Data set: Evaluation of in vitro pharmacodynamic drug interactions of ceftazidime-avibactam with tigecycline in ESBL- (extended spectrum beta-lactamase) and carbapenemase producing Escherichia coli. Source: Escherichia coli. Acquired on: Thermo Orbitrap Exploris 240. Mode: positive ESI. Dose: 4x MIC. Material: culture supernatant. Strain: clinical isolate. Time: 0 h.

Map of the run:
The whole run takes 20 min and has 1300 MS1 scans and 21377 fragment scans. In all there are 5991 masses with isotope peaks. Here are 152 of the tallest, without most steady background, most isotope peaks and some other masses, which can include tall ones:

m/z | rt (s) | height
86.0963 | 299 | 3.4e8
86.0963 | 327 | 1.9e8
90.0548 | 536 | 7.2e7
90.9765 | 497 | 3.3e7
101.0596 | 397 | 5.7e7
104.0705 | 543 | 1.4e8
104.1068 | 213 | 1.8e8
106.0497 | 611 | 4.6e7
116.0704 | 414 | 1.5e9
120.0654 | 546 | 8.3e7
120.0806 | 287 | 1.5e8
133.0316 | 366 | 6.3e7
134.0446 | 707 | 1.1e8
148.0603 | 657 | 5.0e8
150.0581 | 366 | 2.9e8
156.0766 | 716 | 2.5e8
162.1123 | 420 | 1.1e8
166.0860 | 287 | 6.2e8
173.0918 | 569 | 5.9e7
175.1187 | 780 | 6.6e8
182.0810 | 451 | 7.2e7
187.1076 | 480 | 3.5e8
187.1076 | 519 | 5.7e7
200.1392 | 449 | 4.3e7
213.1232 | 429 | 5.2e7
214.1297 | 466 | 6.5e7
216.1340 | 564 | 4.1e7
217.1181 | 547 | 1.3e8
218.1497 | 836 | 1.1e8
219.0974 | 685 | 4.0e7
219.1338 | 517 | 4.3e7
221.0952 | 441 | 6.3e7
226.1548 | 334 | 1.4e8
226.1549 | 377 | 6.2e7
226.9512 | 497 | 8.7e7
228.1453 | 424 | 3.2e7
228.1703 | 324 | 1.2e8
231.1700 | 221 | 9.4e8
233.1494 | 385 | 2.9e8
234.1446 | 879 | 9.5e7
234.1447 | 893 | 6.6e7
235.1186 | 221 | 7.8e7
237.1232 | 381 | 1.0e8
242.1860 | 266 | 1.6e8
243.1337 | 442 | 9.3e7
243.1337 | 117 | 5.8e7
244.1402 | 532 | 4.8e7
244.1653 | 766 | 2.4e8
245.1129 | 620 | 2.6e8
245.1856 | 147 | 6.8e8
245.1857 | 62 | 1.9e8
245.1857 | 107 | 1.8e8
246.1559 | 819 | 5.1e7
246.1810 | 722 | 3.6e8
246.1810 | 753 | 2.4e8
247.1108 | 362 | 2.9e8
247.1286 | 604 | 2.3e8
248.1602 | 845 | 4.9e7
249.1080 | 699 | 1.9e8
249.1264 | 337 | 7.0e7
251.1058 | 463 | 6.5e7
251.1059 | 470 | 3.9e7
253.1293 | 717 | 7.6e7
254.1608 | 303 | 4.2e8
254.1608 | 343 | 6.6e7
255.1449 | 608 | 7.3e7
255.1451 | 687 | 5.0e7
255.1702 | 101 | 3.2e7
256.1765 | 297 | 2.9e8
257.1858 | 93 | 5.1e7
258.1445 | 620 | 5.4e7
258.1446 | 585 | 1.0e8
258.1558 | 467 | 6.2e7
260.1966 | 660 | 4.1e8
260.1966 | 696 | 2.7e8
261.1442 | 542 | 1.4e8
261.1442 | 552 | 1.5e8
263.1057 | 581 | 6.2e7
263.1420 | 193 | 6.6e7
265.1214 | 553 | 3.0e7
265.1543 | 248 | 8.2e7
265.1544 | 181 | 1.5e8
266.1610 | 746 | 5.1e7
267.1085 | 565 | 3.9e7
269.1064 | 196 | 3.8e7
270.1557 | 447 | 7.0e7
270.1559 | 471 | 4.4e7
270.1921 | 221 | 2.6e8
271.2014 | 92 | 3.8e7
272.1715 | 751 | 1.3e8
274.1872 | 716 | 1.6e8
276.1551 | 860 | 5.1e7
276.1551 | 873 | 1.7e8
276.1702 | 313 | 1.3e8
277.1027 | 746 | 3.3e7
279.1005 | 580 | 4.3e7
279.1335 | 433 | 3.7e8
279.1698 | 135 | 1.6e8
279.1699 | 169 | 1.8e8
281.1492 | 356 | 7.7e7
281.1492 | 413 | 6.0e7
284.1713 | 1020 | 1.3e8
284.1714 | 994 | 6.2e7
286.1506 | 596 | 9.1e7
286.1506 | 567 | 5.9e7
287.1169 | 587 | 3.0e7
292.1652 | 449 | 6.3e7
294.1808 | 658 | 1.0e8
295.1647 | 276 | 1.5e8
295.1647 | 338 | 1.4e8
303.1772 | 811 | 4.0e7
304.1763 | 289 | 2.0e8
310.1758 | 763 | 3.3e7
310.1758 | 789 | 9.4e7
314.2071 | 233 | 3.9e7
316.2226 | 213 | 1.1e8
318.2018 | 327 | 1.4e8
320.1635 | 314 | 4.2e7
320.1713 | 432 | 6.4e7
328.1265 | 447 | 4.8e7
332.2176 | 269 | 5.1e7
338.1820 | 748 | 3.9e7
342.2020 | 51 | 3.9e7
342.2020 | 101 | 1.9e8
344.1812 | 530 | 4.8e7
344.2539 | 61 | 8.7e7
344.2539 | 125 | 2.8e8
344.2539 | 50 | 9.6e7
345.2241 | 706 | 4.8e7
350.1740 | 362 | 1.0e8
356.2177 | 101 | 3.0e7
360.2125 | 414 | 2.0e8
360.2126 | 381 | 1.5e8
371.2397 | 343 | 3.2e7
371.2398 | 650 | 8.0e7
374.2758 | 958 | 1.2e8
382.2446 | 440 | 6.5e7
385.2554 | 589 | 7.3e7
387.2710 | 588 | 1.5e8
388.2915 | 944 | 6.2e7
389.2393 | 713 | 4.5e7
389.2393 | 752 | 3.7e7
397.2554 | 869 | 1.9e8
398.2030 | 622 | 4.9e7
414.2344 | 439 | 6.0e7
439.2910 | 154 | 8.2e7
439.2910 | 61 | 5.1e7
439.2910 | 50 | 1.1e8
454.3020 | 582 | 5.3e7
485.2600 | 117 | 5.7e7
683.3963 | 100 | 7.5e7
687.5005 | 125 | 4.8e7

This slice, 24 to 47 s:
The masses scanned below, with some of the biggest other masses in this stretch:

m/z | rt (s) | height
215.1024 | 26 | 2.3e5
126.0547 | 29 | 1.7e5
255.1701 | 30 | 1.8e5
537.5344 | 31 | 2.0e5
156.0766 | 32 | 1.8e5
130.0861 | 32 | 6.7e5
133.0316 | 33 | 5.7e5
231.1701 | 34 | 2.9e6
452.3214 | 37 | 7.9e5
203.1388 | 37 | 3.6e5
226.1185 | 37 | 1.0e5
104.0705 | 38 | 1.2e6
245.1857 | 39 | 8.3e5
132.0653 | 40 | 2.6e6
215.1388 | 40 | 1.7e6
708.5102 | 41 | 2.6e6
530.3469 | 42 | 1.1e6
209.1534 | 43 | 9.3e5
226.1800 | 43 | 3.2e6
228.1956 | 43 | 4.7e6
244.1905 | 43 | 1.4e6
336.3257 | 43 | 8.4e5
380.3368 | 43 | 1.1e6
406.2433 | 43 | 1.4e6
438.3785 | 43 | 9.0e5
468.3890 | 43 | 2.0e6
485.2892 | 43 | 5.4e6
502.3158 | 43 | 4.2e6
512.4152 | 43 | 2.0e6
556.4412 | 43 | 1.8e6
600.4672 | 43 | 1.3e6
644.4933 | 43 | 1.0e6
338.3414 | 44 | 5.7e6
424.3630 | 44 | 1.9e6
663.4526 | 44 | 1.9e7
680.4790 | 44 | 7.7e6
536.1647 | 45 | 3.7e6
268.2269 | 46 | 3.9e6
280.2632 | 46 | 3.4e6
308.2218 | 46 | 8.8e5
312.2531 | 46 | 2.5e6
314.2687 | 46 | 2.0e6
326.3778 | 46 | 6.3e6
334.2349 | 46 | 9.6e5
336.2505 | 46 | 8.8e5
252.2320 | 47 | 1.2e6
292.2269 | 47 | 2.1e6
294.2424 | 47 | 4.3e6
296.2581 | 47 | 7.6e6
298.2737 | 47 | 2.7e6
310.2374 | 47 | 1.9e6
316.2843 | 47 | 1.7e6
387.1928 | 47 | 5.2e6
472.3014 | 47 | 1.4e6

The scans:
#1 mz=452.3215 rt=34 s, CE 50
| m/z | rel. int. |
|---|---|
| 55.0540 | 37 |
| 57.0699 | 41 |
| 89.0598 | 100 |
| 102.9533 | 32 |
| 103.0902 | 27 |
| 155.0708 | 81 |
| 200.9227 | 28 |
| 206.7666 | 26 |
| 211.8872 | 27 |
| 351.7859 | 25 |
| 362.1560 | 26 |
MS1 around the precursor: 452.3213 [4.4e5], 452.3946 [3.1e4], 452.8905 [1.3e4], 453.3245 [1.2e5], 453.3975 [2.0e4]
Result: Likely Bis[2-(2-butoxyethoxy)ethyl] hexandioate, CCCCOCCOCCOC(=O)CCCCC(=O)OCCOCCOCCCC (C22H42O8, [M+NH4]+).
Annotated peaks:
  55.0540 = C4H7+
  57.0699 = C4H9+ (*CCCC)
  89.0598 = C4H9O2+
  155.0708 = C8H11O3+
Structure candidates for C22H42O8 [M+NH4]+, most likely first:
  0.77 Bis[2-(2-butoxyethoxy)ethyl] hexandioate, CCCCOCCOCCOC(=O)CCCCC(=O)OCCOCCOCCCC
  0.23 other

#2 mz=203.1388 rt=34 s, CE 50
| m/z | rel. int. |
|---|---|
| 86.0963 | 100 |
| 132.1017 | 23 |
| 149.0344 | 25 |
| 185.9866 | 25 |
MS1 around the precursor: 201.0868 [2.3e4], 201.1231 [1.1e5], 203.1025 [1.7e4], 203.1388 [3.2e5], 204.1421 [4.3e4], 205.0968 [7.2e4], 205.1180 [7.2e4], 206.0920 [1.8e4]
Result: Likely formula C9H18N2O3 ([M+H]+, ion C9H19N2O3+).
Annotated peaks:
  86.0963 = C5H12N+
  132.1017 = C6H14NO2+ (C3H5NO lost)

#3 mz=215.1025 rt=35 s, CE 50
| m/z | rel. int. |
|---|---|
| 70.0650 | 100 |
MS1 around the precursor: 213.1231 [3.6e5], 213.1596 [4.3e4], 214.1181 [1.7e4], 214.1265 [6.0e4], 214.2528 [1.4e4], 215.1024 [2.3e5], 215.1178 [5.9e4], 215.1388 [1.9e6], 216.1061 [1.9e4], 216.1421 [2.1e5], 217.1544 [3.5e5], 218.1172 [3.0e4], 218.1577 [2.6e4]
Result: Likely formula C9H14N2O4 ([M+H]+, ion C9H15N2O4+). Class: Carboxylic acids and derivatives. The spectrum may be mixed.
Annotated peaks:
  70.0650 = C4H8N+

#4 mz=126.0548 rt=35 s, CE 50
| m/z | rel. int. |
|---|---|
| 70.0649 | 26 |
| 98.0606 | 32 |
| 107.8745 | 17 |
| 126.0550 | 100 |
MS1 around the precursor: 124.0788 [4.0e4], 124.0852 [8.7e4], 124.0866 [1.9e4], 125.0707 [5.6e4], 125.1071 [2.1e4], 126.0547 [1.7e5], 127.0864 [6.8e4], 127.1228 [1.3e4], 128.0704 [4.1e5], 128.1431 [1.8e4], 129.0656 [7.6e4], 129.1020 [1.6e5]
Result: Likely formula C6H7NO2 ([M+H]+, ion C6H8NO2+).
Annotated peaks:
  70.0649 = C4H8N+ (C2O2 lost)
  98.0606 = C5H8NO+ (CO lost)
  126.0550 = C6H8NO2+ precursor

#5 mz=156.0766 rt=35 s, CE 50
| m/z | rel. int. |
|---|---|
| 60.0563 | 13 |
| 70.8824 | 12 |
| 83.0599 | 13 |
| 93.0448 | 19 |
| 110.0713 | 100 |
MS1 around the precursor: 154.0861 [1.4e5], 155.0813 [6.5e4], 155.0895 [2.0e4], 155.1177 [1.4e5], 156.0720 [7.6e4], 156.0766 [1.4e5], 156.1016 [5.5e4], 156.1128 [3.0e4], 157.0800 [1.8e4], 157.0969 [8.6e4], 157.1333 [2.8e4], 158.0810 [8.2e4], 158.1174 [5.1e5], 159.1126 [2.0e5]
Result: Likely formula C6H9N3O2 ([M+H]+, ion C6H10N3O2+). The spectrum may be mixed.
Annotated peaks:
  83.0599 = C4H7N2+ (C2H3NO2 lost)
  93.0448 = C5H5N2+ (CH5NO2 lost)
  110.0713 = C5H8N3+ (CH2O2 lost)
Structure candidates for C6H9N3O2 [M+H]+, most likely first:
  0.38 histidine, NC(Cc1c[nH]cn1)C(=O)O
  0.62 other

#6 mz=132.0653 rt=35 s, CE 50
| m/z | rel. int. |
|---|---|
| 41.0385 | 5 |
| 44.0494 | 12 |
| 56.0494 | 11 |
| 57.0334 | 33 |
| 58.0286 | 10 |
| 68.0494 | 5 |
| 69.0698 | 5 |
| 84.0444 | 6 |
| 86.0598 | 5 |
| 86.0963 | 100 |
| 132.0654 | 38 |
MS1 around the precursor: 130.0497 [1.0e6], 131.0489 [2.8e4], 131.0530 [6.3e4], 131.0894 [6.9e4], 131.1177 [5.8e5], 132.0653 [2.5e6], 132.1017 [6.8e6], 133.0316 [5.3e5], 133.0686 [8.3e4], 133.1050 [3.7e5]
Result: The ion is C5H10NO3+. Much of the strong signal is not assigned to this ion. The spectrum may be mixed.

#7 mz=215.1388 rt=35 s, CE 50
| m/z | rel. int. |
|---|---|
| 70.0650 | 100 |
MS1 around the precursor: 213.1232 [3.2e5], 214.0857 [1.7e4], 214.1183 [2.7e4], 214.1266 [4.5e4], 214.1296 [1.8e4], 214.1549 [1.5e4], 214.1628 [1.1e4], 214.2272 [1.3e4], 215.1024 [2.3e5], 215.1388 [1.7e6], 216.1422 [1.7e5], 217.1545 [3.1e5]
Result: [M+H]+ of C10H18N2O3; probably H-Pro-Val-OH, CC(C)C(NC(=O)C1CCCN1)C(=O)O or a near isomer. Class: Carboxylic acids and derivatives.
Annotated peaks:
  70.0650 = C4H8N+

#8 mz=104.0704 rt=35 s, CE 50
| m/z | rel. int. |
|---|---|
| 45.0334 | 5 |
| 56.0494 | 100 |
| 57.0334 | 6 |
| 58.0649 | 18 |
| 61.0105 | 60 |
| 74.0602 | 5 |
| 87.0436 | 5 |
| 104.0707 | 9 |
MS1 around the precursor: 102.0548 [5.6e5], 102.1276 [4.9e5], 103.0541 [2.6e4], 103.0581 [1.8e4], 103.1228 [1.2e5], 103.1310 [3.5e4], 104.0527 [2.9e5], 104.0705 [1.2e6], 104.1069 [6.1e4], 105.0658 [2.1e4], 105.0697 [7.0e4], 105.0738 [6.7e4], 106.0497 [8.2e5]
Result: Likely formula C4H9NO2 ([M+H]+, ion C4H10NO2+).
Annotated peaks:
  45.0334 = C2H5O+ (C2H5NO lost)
  56.0494 = C3H6N+ (CH4O2 lost)
  57.0334 = C3H5O+ (CH5NO lost)
  58.0649 = C3H8N+ (CH2O2 lost)
  74.0602 = C3H8NO+ (CH2O lost)
  87.0436 = C4H7O2+ (NH3 lost)
  104.0707 = C4H10NO2+ precursor
Structure candidates for C4H9NO2 [M+H]+, most likely first:
  0.11 (3-aminooxetan-3-yl)methanol, NC1(CO)COC1
  0.89 other

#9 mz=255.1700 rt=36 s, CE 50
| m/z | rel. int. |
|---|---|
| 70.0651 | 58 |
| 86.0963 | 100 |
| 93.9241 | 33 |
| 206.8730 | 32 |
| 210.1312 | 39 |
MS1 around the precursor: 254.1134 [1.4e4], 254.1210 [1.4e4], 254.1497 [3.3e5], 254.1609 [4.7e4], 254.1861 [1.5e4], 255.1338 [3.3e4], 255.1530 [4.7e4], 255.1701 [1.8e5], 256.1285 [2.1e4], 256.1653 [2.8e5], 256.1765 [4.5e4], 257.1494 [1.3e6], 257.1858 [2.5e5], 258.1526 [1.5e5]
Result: Tentative composition C13H23N2O3+.
Annotated peaks:
  70.0651 = C4H8N+
  86.0963 = C5H12N+

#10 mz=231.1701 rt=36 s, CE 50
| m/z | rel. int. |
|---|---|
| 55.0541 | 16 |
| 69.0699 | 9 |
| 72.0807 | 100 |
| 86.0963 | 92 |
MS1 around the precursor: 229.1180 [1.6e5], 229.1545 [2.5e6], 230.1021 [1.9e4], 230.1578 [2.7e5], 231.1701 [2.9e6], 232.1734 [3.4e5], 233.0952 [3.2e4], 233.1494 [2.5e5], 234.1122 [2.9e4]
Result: [M+H]+ of C11H22N2O3; a weak lead is ValylIsoleucine, CCC(C)C(NC(=O)C(N)C(C)C)C(=O)O or something close to it.
Annotated peaks:
  55.0541 = C4H7+
  69.0699 = C5H9+
  72.0807 = C4H10N+
  86.0963 = C5H12N+

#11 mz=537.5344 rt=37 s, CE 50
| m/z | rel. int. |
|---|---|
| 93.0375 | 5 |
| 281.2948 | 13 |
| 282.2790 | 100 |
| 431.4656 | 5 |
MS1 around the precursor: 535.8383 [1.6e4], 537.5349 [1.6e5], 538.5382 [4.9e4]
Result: Likely formula C34H68N2O2 ([M+H]+, ion C34H69N2O2+).
Annotated peaks:
  281.2948 = C18H37N2+
  282.2790 = C18H36NO+
Structure candidates for C34H68N2O2 [M+H]+, most likely first:
  0.13 N-[2-(hexadecanoylamino)ethyl]hexadecanamide, CCCCCCCCCCCCCCCC(=O)NCCNC(=O)CCCCCCCCCCCCCCC
  0.04 2-hexyl-N-[2-(2-hexyldecanoylamino)ethyl]decanamide, CCCCCCCCC(CCCCCC)C(=O)NCCNC(=O)C(CCCCCC)CCCCCCCC
  0.83 other

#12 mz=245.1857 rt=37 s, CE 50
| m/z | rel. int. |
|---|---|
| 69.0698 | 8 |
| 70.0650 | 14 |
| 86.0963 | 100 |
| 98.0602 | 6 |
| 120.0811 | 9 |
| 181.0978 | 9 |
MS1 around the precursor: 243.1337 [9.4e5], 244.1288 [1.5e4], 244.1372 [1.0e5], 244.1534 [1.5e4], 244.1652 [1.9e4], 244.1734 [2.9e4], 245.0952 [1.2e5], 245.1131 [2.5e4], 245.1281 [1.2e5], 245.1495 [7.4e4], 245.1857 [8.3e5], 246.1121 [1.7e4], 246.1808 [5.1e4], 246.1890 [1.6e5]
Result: [M+H]+ of C12H24N2O3; a weak lead is H-Leu-Ile-OH, CCC(C)C(NC(=O)C(N)CC(C)C)C(=O)O or something close to it.
Annotated peaks:
  69.0698 = C5H9+
  70.0650 = C4H8N+
  86.0963 = C5H12N+
  98.0602 = C5H8NO+
  120.0811 = C8H10N+

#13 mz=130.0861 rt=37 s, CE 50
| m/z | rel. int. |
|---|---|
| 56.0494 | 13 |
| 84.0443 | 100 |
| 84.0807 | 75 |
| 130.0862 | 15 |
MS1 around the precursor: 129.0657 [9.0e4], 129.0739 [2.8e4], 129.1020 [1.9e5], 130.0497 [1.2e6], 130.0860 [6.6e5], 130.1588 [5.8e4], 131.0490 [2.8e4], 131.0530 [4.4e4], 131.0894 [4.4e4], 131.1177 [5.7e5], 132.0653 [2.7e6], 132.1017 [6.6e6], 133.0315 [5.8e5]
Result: [M+H]+ of C6H11NO2; best candidate, uncertain: Pipecolic acid, O=C(O)C1CCCCN1. Class: Carboxylic acids and derivatives. The spectrum may be mixed.
Annotated peaks:
  56.0494 = C3H6N+ (C3H6O2 lost)
  84.0443 = C4H6NO+ (C2H6O lost)
  84.0807 = C5H10N+ (CH2O2 lost)
  130.0862 = C6H12NO2+ precursor
Structure candidates for C6H11NO2 [M+H]+, most likely first:
  0.70 Pipecolic acid, O=C(O)C1CCCCN1
  0.30 other

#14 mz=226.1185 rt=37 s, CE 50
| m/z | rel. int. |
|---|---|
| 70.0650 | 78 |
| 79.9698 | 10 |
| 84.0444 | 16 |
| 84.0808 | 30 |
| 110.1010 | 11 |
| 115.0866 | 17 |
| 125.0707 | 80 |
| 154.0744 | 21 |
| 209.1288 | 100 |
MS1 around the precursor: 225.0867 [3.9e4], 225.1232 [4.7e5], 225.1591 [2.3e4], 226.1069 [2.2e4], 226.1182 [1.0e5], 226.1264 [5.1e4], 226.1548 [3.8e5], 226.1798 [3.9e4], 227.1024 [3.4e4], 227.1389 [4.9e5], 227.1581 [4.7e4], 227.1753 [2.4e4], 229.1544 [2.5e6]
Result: The ion is C10H16N3O3+. Another ion of the same compound would help confirm this. The spectrum may be mixed.
Annotated peaks:
  70.0650 = C4H8N+
  84.0444 = C4H6NO+
  84.0808 = C5H10N+
  115.0866 = C5H11N2O+
  125.0707 = C6H9N2O+
  154.0744 = C7H10N2O2+•

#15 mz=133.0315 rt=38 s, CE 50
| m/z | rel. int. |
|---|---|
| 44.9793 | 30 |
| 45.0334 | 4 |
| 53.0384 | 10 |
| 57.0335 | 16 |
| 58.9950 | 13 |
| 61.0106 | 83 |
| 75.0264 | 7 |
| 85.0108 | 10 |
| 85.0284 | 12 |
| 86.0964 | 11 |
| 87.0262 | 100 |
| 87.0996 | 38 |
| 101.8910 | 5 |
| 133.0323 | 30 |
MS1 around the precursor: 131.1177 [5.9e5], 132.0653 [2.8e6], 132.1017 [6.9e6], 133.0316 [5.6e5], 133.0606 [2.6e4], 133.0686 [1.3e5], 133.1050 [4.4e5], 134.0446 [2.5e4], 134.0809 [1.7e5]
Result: Mass differences fit CH2O2 to 87.0262. Fragments with one fitting formula: 85.0284 C4H5O2+, 57.0335 C3H5O+, 53.0384 C4H5+. The spectrum may be mixed.

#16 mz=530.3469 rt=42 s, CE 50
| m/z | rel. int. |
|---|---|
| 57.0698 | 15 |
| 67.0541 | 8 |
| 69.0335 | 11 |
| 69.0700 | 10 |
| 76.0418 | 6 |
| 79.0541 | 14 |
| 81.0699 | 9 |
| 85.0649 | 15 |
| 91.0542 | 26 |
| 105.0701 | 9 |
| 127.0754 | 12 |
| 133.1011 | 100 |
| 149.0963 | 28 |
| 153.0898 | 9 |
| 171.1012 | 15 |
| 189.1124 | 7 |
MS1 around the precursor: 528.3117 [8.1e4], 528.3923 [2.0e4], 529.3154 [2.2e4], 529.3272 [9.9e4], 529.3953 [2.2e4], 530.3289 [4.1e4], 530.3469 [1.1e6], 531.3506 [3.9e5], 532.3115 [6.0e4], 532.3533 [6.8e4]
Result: The ion is C31H48NO6+.
Annotated peaks:
  57.0698 = C4H9+
  67.0541 = C5H7+
  69.0335 = C4H5O+
  69.0700 = C5H9+
  79.0541 = C6H7+
  81.0699 = C6H9+
  85.0649 = C5H9O+
  91.0542 = C7H7+
  105.0701 = C8H9+
  127.0754 = C7H11O2+
  133.1011 = C10H13+
  149.0963 = C10H13O+
  171.1012 = C9H15O3+
  189.1124 = C9H17O4+

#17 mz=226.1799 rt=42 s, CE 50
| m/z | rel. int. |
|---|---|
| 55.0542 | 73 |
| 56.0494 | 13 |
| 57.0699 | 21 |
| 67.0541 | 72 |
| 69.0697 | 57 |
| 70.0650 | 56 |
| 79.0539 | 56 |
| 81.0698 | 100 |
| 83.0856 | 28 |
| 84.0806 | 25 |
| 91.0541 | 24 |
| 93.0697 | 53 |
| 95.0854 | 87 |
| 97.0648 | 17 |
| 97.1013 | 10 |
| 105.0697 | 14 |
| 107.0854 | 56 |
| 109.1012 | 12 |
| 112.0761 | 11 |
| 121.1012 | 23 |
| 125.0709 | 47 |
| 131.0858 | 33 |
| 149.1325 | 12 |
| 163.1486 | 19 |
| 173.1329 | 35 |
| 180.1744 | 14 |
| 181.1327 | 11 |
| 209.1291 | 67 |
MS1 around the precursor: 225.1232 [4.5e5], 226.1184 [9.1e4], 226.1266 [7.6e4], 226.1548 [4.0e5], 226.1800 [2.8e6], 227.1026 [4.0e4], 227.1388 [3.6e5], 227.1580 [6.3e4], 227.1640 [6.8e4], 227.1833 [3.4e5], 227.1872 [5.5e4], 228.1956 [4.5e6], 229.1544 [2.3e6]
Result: The ion is C13H24NO2+.
Annotated peaks:
  55.0542 = C4H7+
  56.0494 = C3H6N+
  57.0699 = C4H9+
  67.0541 = C5H7+
  69.0697 = C5H9+
  70.0650 = C4H8N+
  79.0539 = C6H7+
  81.0698 = C6H9+
  83.0856 = C6H11+
  84.0806 = C5H10N+
  91.0541 = C7H7+
  93.0697 = C7H9+
  95.0854 = C7H11+
  97.0648 = C6H9O+
  97.1013 = C7H13+
  105.0697 = C8H9+
  107.0854 = C8H11+
  109.1012 = C8H13+
  112.0761 = C6H10NO+
  121.1012 = C9H13+
  131.0858 = C10H11+
  149.1325 = C11H17+ (C2H7NO2 lost)
  163.1486 = C12H19+ (CH5NO2 lost)
  173.1329 = C13H17+ (2 H2O + NH3 lost)
  180.1744 = C12H22N+ (CH2O2 lost)

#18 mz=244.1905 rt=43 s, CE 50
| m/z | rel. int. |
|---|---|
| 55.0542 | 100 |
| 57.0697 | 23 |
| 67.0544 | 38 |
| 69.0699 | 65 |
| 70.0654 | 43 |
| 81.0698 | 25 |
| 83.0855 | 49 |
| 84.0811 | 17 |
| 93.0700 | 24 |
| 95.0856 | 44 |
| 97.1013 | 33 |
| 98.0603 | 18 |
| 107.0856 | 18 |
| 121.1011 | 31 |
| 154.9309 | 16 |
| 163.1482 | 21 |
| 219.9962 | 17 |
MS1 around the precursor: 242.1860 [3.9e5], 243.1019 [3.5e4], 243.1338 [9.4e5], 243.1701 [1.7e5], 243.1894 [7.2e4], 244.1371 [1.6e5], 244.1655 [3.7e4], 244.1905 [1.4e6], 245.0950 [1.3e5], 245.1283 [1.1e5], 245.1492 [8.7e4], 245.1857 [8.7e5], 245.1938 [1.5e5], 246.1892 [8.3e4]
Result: Likely formula C13H25NO3 ([M+H]+, ion C13H26NO3+).
Annotated peaks:
  55.0542 = C4H7+
  57.0697 = C4H9+
  67.0544 = C5H7+
  69.0699 = C5H9+
  70.0654 = C4H8N+
  81.0698 = C6H9+
  83.0855 = C6H11+
  84.0811 = C5H10N+
  93.0700 = C7H9+
  95.0856 = C7H11+
  97.1013 = C7H13+
  98.0603 = C5H8NO+
  107.0856 = C8H11+
  121.1011 = C9H13+
  163.1482 = C12H19+

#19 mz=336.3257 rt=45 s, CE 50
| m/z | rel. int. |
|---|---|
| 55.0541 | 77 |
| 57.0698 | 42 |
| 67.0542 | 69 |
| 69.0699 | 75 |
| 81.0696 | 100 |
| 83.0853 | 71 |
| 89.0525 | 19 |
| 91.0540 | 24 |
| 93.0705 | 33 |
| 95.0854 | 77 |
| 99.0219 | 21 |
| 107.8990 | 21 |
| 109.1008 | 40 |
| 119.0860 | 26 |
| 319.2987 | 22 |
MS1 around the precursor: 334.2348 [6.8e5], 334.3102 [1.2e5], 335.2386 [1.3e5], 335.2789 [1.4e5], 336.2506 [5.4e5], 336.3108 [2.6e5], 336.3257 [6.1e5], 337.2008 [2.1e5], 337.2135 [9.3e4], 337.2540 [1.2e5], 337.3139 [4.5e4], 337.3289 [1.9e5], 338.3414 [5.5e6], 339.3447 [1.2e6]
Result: The ion is C22H42NO+.
Annotated peaks:
  55.0541 = C4H7+
  57.0698 = C4H9+
  67.0542 = C5H7+
  69.0699 = C5H9+
  81.0696 = C6H9+
  83.0853 = C6H11+
  91.0540 = C7H7+
  93.0705 = C7H9+
  95.0854 = C7H11+
  109.1008 = C8H13+
  119.0860 = C9H11+
  319.2987 = C22H39O+ (NH3 lost)

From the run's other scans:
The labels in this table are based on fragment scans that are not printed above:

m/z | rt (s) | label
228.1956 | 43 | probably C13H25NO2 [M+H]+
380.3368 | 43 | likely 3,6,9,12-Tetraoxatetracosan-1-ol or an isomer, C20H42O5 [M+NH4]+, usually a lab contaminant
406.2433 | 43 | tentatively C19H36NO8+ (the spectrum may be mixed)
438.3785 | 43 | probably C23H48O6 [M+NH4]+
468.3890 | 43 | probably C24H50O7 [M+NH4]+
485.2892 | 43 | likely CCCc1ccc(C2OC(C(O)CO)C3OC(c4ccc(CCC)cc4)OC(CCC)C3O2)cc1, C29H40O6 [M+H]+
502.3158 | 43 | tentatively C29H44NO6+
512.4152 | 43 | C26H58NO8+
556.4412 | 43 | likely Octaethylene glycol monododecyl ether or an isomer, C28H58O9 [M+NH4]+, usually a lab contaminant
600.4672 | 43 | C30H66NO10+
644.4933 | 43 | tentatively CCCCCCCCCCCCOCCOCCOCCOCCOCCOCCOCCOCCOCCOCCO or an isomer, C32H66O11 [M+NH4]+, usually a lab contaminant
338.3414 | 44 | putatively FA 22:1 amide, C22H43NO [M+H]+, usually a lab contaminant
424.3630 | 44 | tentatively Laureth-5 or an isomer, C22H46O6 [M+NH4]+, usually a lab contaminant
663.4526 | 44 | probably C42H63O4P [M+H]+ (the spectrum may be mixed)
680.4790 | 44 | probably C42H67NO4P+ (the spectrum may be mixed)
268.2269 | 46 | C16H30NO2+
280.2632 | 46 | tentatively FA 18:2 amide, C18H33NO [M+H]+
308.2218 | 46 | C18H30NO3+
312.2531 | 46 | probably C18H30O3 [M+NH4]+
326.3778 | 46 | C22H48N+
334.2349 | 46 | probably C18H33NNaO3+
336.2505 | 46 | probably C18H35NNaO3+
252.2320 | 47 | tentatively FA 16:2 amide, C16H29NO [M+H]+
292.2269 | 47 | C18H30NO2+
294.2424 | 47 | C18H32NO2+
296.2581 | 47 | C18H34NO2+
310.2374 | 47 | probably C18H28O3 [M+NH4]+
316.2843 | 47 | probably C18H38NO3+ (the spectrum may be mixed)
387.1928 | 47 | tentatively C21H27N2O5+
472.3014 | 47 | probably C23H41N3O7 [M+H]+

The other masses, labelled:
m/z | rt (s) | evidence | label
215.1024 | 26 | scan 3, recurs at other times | probably C9H14N2O4 [M+H]+ (the spectrum may be mixed) (perhaps background, or a peak's tail)
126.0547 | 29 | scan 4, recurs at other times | probably C6H7NO2 [M+H]+ (perhaps background, or a peak's tail)
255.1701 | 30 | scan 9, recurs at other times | tentatively C13H23N2O3+ (perhaps background, or a peak's tail)
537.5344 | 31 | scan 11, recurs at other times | probably C34H68N2O2 [M+H]+ (perhaps background, or a peak's tail)
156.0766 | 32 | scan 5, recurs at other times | probably C6H9N3O2 [M+H]+ (the spectrum may be mixed) (perhaps background, or a peak's tail)
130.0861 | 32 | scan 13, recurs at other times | tentatively Pipecolic acid, C6H11NO2 [M+H]+ (the spectrum may be mixed) (perhaps background, or a peak's tail)
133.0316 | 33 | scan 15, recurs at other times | unassigned (perhaps background, or a peak's tail)
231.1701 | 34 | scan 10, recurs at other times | tentatively ValylIsoleucine or an isomer, C11H22N2O3 [M+H]+ (perhaps background, or a peak's tail)
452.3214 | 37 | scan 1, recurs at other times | likely Bis[2-(2-butoxyethoxy)ethyl] hexandioate, C22H42O8 [M+NH4]+, usually a lab contaminant (perhaps background, or a peak's tail)
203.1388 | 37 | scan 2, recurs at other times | probably C9H18N2O3 [M+H]+ (perhaps background, or a peak's tail)
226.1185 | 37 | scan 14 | probably C10H16N3O3+ (the spectrum may be mixed)
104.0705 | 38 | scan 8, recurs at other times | probably C4H9NO2 [M+H]+ (perhaps background, or a peak's tail)
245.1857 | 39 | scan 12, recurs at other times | tentatively H-Leu-Ile-OH or an isomer, C12H24N2O3 [M+H]+ (perhaps background, or a peak's tail)
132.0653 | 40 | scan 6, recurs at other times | probably C5H10NO3+ (the spectrum may be mixed) (perhaps background, or a peak's tail)
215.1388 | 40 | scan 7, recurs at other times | likely H-Pro-Val-OH or an isomer, C10H18N2O3 [M+H]+ (perhaps background, or a peak's tail)
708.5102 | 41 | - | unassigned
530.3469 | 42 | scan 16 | C31H48NO6+
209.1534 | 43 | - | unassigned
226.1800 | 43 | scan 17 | C13H24NO2+
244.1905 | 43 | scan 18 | probably C13H25NO3 [M+H]+
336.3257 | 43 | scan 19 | C22H42NO+
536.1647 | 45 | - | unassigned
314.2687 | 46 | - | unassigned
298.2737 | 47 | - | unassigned